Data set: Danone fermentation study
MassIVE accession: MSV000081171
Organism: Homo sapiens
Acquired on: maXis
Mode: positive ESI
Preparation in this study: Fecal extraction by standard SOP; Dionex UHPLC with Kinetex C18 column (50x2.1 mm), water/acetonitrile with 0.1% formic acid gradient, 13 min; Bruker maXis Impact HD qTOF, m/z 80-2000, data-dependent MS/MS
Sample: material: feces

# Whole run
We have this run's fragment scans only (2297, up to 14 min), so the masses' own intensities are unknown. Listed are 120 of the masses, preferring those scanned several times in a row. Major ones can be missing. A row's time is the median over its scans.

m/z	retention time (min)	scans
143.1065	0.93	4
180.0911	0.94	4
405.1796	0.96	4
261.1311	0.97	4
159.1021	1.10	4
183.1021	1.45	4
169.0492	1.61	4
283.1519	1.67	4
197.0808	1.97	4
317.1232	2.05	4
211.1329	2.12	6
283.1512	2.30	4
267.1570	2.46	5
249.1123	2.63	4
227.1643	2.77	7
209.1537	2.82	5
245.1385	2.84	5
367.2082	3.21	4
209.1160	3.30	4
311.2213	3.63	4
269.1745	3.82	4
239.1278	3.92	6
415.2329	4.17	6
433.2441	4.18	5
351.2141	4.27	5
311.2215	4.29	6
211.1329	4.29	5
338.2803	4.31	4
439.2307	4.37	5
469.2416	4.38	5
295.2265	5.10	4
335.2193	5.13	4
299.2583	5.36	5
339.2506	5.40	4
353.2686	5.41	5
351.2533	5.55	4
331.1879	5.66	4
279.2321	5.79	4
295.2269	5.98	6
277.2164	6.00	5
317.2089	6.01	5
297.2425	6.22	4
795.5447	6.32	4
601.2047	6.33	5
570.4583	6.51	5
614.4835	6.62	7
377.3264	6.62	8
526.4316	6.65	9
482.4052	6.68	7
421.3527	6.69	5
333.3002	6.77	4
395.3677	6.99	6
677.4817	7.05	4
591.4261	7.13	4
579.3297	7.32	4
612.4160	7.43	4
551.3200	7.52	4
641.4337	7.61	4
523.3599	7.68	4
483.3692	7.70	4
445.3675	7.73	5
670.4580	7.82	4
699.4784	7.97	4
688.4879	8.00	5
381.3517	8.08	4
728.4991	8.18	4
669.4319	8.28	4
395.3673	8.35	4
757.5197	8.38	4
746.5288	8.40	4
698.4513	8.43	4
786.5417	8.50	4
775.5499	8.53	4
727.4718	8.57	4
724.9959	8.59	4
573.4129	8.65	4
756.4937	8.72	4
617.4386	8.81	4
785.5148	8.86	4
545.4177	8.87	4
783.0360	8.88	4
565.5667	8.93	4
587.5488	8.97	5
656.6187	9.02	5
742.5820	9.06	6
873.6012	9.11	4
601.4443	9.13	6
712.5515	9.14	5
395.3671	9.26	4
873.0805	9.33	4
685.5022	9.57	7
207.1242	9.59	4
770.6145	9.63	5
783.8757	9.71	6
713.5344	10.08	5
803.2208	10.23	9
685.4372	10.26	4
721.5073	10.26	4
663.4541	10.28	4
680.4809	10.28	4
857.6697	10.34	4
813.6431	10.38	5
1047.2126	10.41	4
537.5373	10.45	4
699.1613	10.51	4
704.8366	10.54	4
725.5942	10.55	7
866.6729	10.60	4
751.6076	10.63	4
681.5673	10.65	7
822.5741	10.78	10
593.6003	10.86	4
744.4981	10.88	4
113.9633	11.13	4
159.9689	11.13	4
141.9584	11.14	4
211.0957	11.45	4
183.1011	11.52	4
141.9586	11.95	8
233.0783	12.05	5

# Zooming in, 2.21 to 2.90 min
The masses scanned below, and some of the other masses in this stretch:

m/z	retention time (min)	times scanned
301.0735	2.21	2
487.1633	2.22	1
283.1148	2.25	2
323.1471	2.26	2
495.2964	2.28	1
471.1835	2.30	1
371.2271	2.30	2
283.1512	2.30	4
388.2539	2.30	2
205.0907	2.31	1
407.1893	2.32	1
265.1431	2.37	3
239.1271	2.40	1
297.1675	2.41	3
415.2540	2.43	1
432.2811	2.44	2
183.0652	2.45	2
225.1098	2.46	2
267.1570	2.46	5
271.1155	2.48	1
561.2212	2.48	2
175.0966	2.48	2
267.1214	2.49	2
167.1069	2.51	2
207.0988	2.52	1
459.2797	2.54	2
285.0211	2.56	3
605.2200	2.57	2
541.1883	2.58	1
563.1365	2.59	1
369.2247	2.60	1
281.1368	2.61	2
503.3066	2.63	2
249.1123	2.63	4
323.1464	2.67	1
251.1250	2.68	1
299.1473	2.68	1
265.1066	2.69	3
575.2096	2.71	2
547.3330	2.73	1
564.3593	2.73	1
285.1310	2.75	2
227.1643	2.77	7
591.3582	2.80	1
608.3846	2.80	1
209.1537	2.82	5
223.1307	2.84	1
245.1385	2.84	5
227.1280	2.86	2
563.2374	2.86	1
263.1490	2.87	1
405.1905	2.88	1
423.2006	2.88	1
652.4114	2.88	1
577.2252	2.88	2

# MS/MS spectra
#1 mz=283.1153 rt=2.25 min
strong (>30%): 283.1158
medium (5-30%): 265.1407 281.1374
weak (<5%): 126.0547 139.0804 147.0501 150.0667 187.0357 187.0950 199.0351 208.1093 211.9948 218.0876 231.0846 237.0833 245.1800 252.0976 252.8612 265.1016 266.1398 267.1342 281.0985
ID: No annotation.

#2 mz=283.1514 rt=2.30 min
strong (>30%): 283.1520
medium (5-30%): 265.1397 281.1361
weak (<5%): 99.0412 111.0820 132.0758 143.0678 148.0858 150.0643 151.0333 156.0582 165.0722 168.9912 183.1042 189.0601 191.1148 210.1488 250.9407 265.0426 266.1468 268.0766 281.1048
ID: Precursor loses H2O to 265.1397.

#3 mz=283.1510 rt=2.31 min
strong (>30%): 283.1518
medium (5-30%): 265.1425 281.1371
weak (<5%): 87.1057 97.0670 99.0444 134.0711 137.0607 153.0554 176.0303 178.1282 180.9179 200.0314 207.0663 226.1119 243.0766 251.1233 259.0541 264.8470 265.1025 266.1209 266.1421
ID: By mass alone: 134.0711 C7H8N3+, 99.0444 C5H7O2+.

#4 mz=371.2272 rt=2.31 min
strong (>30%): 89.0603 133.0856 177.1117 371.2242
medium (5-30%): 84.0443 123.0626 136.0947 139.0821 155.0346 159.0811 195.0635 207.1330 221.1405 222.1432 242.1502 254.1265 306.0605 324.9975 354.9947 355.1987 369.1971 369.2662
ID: By mass alone: 155.0346 C7H7O4+, 89.0603 C4H9O2+, 84.0443 C4H6NO+. Tentative formulas, best first: C16H35O9+ 0.44.

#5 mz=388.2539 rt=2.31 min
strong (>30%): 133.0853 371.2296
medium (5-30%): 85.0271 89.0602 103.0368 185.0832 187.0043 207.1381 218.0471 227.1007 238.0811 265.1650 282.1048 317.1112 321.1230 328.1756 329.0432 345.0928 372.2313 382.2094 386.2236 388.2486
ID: Ion formula probably C16H38NO9+. This scan alone may not settle the call.

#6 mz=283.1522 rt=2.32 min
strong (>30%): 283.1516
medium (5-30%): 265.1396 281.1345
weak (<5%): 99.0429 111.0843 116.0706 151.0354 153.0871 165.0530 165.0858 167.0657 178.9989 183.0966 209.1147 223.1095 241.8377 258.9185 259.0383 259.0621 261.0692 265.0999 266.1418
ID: By mass alone: 116.0706 C5H10NO2+.

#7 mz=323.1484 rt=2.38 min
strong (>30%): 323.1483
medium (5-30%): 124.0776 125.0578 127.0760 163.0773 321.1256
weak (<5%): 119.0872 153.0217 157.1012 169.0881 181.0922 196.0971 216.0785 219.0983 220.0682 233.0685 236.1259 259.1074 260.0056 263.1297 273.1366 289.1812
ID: By mass alone: 157.1012 C12H13+, 127.0760 C7H11O2+.

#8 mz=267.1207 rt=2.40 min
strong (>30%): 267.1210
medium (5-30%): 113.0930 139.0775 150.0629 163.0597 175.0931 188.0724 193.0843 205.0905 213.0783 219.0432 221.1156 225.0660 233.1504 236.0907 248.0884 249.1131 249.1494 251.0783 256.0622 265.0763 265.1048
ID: Ion formula probably C12H20NaO5+. Another ion of the same compound would help confirm this.

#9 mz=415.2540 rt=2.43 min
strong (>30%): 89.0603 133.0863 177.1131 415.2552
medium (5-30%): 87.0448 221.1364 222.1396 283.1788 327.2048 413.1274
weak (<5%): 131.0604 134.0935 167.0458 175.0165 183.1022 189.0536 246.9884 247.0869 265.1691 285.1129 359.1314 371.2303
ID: [M+H]+ of C18H38O10, probably Nonaethylene glycol, OCCOCCOCCOCCOCCOCCOCCOCCOCCO. This scan alone may not settle the call.
Peaks:
87.0448 C4H7O2+
89.0603 C4H9O2+ (*CCOCCO)
133.0863 C6H13O3+ (*CCOCCOCCO)
177.1131 C8H17O4+ (*CCOCCOCCOCCO)
189.0536 C11H9O3+
415.2552 C18H39O10+ precursor
Chance of each structure for C18H38O10 [M+H]+:
Nonaethylene glycol, OCCOCCOCCOCCOCCOCCOCCOCCOCCO 0.90
none of these 0.10

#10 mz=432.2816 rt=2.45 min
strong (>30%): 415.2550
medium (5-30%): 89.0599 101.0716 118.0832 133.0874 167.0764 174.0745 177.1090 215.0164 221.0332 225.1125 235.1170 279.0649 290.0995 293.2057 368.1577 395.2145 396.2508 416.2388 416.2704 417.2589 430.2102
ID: Appears at about the same time as scan 9, and the two masses fit one molecule, C18H38O10, as [M+H]+ there and [M+NH4]+ here. That would make the ion C18H42NO10+.
Peaks:
89.0599 C4H9O2+
225.1125 C12H17O4+
235.1170 C10H19O6+
415.2550 C18H39O10+ (loss of NH3)
Chance of each structure for C18H38O10 [M+NH4]+:
Nonaethylene glycol, OCCOCCOCCOCCOCCOCCOCCOCCOCCO 0.48
none of these 0.52

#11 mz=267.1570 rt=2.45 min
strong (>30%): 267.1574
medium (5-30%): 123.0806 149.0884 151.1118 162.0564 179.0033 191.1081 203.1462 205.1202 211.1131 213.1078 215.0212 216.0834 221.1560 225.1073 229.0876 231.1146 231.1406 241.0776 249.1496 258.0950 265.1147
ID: The ion is C13H24NaO4+. This scan alone may not settle the call.

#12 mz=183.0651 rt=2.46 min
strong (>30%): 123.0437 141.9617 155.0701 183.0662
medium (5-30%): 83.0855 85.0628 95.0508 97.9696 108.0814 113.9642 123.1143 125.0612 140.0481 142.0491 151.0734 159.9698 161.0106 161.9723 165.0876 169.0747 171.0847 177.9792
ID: Tentatively Syringaldehyde, COc1cc(C=O)cc(OC)c1O or a related isomer (C9H10O4, [M+H]+). This scan alone may not settle the call.
Peaks:
83.0855 C6H11+ (loss of C3O4)
123.0437 C7H7O2+ (loss of C2H4O2)
155.0701 C8H11O3+ (loss of CO)
183.0662 C9H11O4+ precursor
Chance of each structure for C9H10O4 [M+H]+:
Syringaldehyde, COc1cc(C=O)cc(OC)c1O 0.23
2-hydroxy-4,6-dimethoxybenzaldehyde, COc1cc(O)c(C=O)c(OC)c1 0.06
2-hydroxy-3,4-dimethoxybenzaldehyde, COc1ccc(C=O)c(O)c1OC 0.06
3,4-Dimethoxy-5-hydroxybenzaldehyde, COc1cc(C=O)cc(O)c1OC 0.04
none of these 0.61

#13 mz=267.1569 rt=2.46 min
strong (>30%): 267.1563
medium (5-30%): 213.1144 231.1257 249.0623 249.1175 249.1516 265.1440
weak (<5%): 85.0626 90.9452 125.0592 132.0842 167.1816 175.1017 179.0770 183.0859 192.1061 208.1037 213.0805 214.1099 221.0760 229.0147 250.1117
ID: The ion is C13H24NaO4+. This scan alone may not settle the call.

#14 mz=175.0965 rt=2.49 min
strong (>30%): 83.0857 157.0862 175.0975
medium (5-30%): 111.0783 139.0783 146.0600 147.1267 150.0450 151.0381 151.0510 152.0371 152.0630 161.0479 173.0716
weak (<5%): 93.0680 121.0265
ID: C8H15O4+; most likely C8H14O4 as [M+H]+. No structure assigned. This scan alone may not settle the call.
Peaks:
83.0857 C6H11+ (loss of C2H4O4)
157.0862 C8H13O3+ (loss of H2O)
175.0975 C8H15O4+ precursor

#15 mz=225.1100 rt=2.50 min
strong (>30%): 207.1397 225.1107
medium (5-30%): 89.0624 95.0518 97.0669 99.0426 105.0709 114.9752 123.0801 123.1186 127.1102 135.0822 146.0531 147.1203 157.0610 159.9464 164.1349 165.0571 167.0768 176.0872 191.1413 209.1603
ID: Ion formula probably C10H18NaO4+. This scan alone may not settle the call.

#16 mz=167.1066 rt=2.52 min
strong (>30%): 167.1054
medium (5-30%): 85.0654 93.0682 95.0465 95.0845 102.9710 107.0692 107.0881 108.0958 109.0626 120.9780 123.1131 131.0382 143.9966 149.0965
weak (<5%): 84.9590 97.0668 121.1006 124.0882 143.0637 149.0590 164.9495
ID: C10H15O2+; most likely C10H14O2 as [M+H]+. No structure assigned.

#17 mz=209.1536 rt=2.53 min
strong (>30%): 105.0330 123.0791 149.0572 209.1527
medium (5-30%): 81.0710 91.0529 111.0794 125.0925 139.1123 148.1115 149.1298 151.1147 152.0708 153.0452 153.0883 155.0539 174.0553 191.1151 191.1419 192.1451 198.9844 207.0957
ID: The ion is C13H21O2+.

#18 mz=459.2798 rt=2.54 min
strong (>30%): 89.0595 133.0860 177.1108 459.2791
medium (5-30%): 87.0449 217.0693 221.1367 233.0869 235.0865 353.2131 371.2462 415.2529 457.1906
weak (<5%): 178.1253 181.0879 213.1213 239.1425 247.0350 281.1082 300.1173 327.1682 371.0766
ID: [M+H]+ of C20H42O11, probably decaethylene glycol, OCCOCCOCCOCCOCCOCCOCCOCCOCCOCCO. Class: Organooxygen compounds.
Peaks:
87.0449 C4H7O2+
89.0595 C4H9O2+ (*CCOCCO)
133.0860 C6H13O3+ (*CCOCCOCCO)
239.1425 C17H19O+
415.2529 C18H39O10+ (loss of C2H4O)
459.2791 C20H43O11+ precursor
Chance of each structure for C20H42O11 [M+H]+:
decaethylene glycol, OCCOCCOCCOCCOCCOCCOCCOCCOCCOCCO 0.82
none of these 0.18

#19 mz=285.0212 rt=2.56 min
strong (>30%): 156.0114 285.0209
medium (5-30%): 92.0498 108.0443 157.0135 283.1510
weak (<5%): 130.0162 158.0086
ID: Sulfachloropyridazine, C10H9ClN4O2S, [M+H]+, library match (level 2). SMILES Nc1ccc(S(=O)(=O)Nc2ccc(Cl)nn2)cc1 Ambiguous: Sulfaclozine (Nc1ccc(S(=O)(=O)Nc2cncc(Cl)n2)cc1) fits too.
Peaks:
92.0498 C6H6N+
108.0443 C6H6NO+
130.0162 C4H5ClN3+
156.0114 C6H6NO2S+
285.0209 C10H10ClN4O2S+ precursor

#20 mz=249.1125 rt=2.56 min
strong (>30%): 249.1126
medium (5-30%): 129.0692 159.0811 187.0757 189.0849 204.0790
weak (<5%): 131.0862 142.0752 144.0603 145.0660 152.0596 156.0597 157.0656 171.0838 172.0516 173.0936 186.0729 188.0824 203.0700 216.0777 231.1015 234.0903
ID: The ion is C14H17O4+.
Peaks:
129.0692 C10H9+
131.0862 C10H11+
157.0656 C11H9O+ (loss of C3H8O3)
159.0811 C11H11O+ (loss of C3H6O3)
172.0516 C11H8O2+•
187.0757 C12H11O2+ (loss of C2H6O2)
188.0824 C12H12O2+•
203.0700 C12H11O3+ (loss of C2H6O)
204.0790 C12H12O3+•
216.0777 C13H12O3+•
231.1015 C14H15O3+ (loss of H2O)
249.1126 C14H17O4+ precursor

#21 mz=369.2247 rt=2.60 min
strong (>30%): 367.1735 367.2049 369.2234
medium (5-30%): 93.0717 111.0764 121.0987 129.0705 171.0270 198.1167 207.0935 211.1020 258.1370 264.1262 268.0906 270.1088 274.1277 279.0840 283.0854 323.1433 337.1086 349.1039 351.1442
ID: By mass alone: 129.0705 C10H9+.

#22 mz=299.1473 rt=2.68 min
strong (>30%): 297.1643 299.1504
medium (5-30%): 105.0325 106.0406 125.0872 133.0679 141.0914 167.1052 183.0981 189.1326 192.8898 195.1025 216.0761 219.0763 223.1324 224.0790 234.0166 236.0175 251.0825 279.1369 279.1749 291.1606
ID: Precursor loses C5H8O4 to 167.1052. By mass alone: 141.0914 C8H13O2+.

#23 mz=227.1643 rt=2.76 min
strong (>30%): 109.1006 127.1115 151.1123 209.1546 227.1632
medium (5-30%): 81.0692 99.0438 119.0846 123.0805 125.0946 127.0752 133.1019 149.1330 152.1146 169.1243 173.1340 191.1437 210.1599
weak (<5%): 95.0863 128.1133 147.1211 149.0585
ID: The ion is C13H23O3+.
Peaks:
81.0692 C6H9+
95.0863 C7H11+
99.0438 C5H7O2+
109.1006 C8H13+
119.0846 C9H11+
123.0805 C8H11O+
127.0752 C7H11O2+
127.1115 C8H15O+
133.1019 C10H13+
149.1330 C11H17+ (loss of C2H6O3)
151.1123 C10H15O+ (loss of C3H8O2)
191.1437 C13H19O+ (loss of 2 H2O)
209.1546 C13H21O2+ (loss of H2O)
227.1632 C13H23O3+ precursor

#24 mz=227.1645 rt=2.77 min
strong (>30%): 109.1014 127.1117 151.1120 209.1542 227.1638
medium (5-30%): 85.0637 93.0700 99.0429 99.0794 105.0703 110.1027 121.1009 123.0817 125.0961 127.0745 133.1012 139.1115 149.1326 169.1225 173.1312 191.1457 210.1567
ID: C13H23O3+; most likely C13H22O3 as [M+H]+. No structure assigned.
Peaks:
93.0700 C7H9+
105.0703 C8H9+
109.1014 C8H13+
121.1009 C9H13+
125.0961 C8H13O+
127.0745 C7H11O2+
127.1117 C8H15O+
133.1012 C10H13+
139.1115 C9H15O+ (loss of C4H8O2)
149.1326 C11H17+ (loss of C2H6O3)
151.1120 C10H15O+ (loss of C3H8O2)
169.1225 C10H17O2+ (loss of C3H6O)
209.1542 C13H21O2+ (loss of H2O)
227.1638 C13H23O3+ precursor
Chance of each structure for C13H22O3 [M+H]+:
6,6-dimethyl-2,5,10-undecanetrione, CC(=O)CCCC(C)(C)C(=O)CCC(C)=O 0.19
none of these 0.81

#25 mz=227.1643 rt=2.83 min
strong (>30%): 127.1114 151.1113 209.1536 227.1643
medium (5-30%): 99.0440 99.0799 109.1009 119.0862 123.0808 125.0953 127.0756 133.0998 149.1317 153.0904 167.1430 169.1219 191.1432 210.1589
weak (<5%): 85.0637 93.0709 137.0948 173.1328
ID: C13H23O3+; most likely C13H22O3 as [M+H]+. No structure assigned.
Peaks:
99.0440 C5H7O2+
99.0799 C6H11O+
109.1009 C8H13+
119.0862 C9H11+
123.0808 C8H11O+
125.0953 C8H13O+
127.0756 C7H11O2+
127.1114 C8H15O+
149.1317 C11H17+ (loss of C2H6O3)
151.1113 C10H15O+ (loss of C3H8O2)
153.0904 C9H13O2+ (loss of C4H10O)
167.1430 C11H19O+ (loss of C2H4O2)
169.1219 C10H17O2+ (loss of C3H6O)
173.1328 C13H17+ (loss of 3 H2O)
191.1432 C13H19O+ (loss of 2 H2O)
209.1536 C13H21O2+ (loss of H2O)
227.1643 C13H23O3+ precursor
Chance of each structure for C13H22O3 [M+H]+:
6,6-dimethyl-2,5,10-undecanetrione, CC(=O)CCCC(C)(C)C(=O)CCC(C)=O 0.19
none of these 0.81

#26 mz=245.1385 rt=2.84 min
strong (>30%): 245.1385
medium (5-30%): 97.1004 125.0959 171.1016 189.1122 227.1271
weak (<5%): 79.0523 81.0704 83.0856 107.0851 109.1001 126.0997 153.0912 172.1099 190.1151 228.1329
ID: The ion is C12H21O5+.
Peaks:
81.0704 C6H9+
83.0856 C6H11+
97.1004 C7H13+
107.0851 C8H11+
125.0959 C8H13O+
153.0912 C9H13O2+ (loss of C3H8O3)
171.1016 C9H15O3+ (loss of C3H6O2)
189.1122 C9H17O4+ (loss of C3H4O)
227.1271 C12H19O4+ (loss of H2O)
245.1385 C12H21O5+ precursor

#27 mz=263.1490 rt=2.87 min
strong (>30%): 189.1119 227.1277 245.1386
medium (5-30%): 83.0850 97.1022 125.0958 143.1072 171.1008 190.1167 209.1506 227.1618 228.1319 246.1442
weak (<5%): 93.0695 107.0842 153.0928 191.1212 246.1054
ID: Probably MG 9:1;O2, C12H22O6, as [M+H]+.
Peaks:
83.0850 C6H11+
125.0958 C8H13O+
143.1072 C8H15O2+
171.1008 C9H15O3+ (loss of C3H8O3)
189.1119 C9H17O4+ (loss of C3H6O2)
227.1277 C12H19O4+ (loss of 2 H2O)
245.1386 C12H21O5+ (loss of H2O)

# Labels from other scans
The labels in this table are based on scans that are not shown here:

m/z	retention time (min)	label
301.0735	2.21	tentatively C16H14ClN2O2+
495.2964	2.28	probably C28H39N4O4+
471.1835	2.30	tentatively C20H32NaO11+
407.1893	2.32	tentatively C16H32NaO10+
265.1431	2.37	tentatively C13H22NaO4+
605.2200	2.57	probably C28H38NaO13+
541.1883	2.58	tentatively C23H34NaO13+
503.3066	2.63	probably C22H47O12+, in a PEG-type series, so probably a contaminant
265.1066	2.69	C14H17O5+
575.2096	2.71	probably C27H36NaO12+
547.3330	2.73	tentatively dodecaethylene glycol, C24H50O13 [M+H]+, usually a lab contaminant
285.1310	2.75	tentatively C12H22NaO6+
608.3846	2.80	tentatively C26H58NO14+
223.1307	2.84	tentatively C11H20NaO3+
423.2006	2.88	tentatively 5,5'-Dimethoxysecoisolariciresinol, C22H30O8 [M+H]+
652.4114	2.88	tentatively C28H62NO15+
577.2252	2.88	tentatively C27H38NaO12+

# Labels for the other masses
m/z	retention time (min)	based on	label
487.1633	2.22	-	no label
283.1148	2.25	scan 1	no label
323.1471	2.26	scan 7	no label
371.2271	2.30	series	probably an ethoxylated polymer, in a series 44.026 Da apart in neutral mass
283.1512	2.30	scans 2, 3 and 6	no label
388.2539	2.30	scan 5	tentatively C16H38NO9+
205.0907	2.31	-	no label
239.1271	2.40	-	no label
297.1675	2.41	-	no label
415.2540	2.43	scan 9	likely Nonaethylene glycol, C18H38O10 [M+H]+, usually a lab contaminant
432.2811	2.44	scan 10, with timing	probably [M+NH4]+ of the molecule that gives 415.2540 (likely Nonaethylene glycol), usually a lab contaminant
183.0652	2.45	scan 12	tentatively Syringaldehyde or an isomer, C9H10O4 [M+H]+
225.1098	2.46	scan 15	tentatively C10H18NaO4+
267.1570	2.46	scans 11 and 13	probably C13H24NaO4+
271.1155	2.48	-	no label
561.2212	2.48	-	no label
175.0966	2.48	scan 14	probably C8H14O4 [M+H]+
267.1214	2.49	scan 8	tentatively C12H20NaO5+
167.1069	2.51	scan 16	probably C10H14O2 [M+H]+
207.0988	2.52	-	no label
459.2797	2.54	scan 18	likely decaethylene glycol, C20H42O11 [M+H]+, usually a lab contaminant
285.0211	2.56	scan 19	putatively Sulfachloropyridazine or an isomer, C10H9ClN4O2S [M+H]+, often an added standard
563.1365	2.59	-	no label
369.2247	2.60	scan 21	no label
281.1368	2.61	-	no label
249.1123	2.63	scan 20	C14H17O4+
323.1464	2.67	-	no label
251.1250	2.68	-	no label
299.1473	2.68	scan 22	no label
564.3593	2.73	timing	probably [M+NH4]+ of the molecule that gives 547.3330 (tentatively dodecaethylene glycol), usually a lab contaminant
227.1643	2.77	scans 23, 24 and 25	probably C13H22O3 [M+H]+
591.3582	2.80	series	probably an ethoxylated polymer, in a series 44.026 Da apart in neutral mass
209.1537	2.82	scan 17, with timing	probably [M+H-H2O]+ of the molecule that gives 227.1643 (C13H22O3)
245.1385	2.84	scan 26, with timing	probably [M+H-H2O]+ of the molecule that gives 263.1490 (likely MG 9:1;O2)
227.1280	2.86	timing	probably [M+H-2H2O]+ of the molecule that gives 263.1490 (likely MG 9:1;O2)
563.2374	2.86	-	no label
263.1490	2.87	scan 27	likely MG 9:1;O2, C12H22O6 [M+H]+
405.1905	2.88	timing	probably [M+H-H2O]+ of the molecule that gives 423.2006 (tentatively 5,5'-Dimethoxysecoisolariciresinol)

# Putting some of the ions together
- At 2.43 min, 2 masses probably come from one molecule, likely Nonaethylene glycol (C18H38O10), usually a lab contaminant: 415.2540 [M+H]+ and 432.2811 [M+NH4]+.
- At 2.73 min, 2 masses probably come from one molecule, tentatively dodecaethylene glycol (C24H50O13), usually a lab contaminant: 547.3330 [M+H]+ and 564.3593 [M+NH4]+.
- At 2.77 min, 2 masses probably come from one molecule, C13H22O3: 227.1643 [M+H]+ and 209.1537 [M+H-H2O]+.
- At 2.87 min, 3 masses probably come from one molecule, likely MG 9:1;O2 (C12H22O6): 263.1490 [M+H]+, 245.1385 [M+H-H2O]+ and 227.1280 [M+H-2H2O]+.
- At 2.88 min, 2 masses probably come from one molecule, tentatively 5,5'-Dimethoxysecoisolariciresinol (C22H30O8): 423.2006 [M+H]+ and 405.1905 [M+H-H2O]+.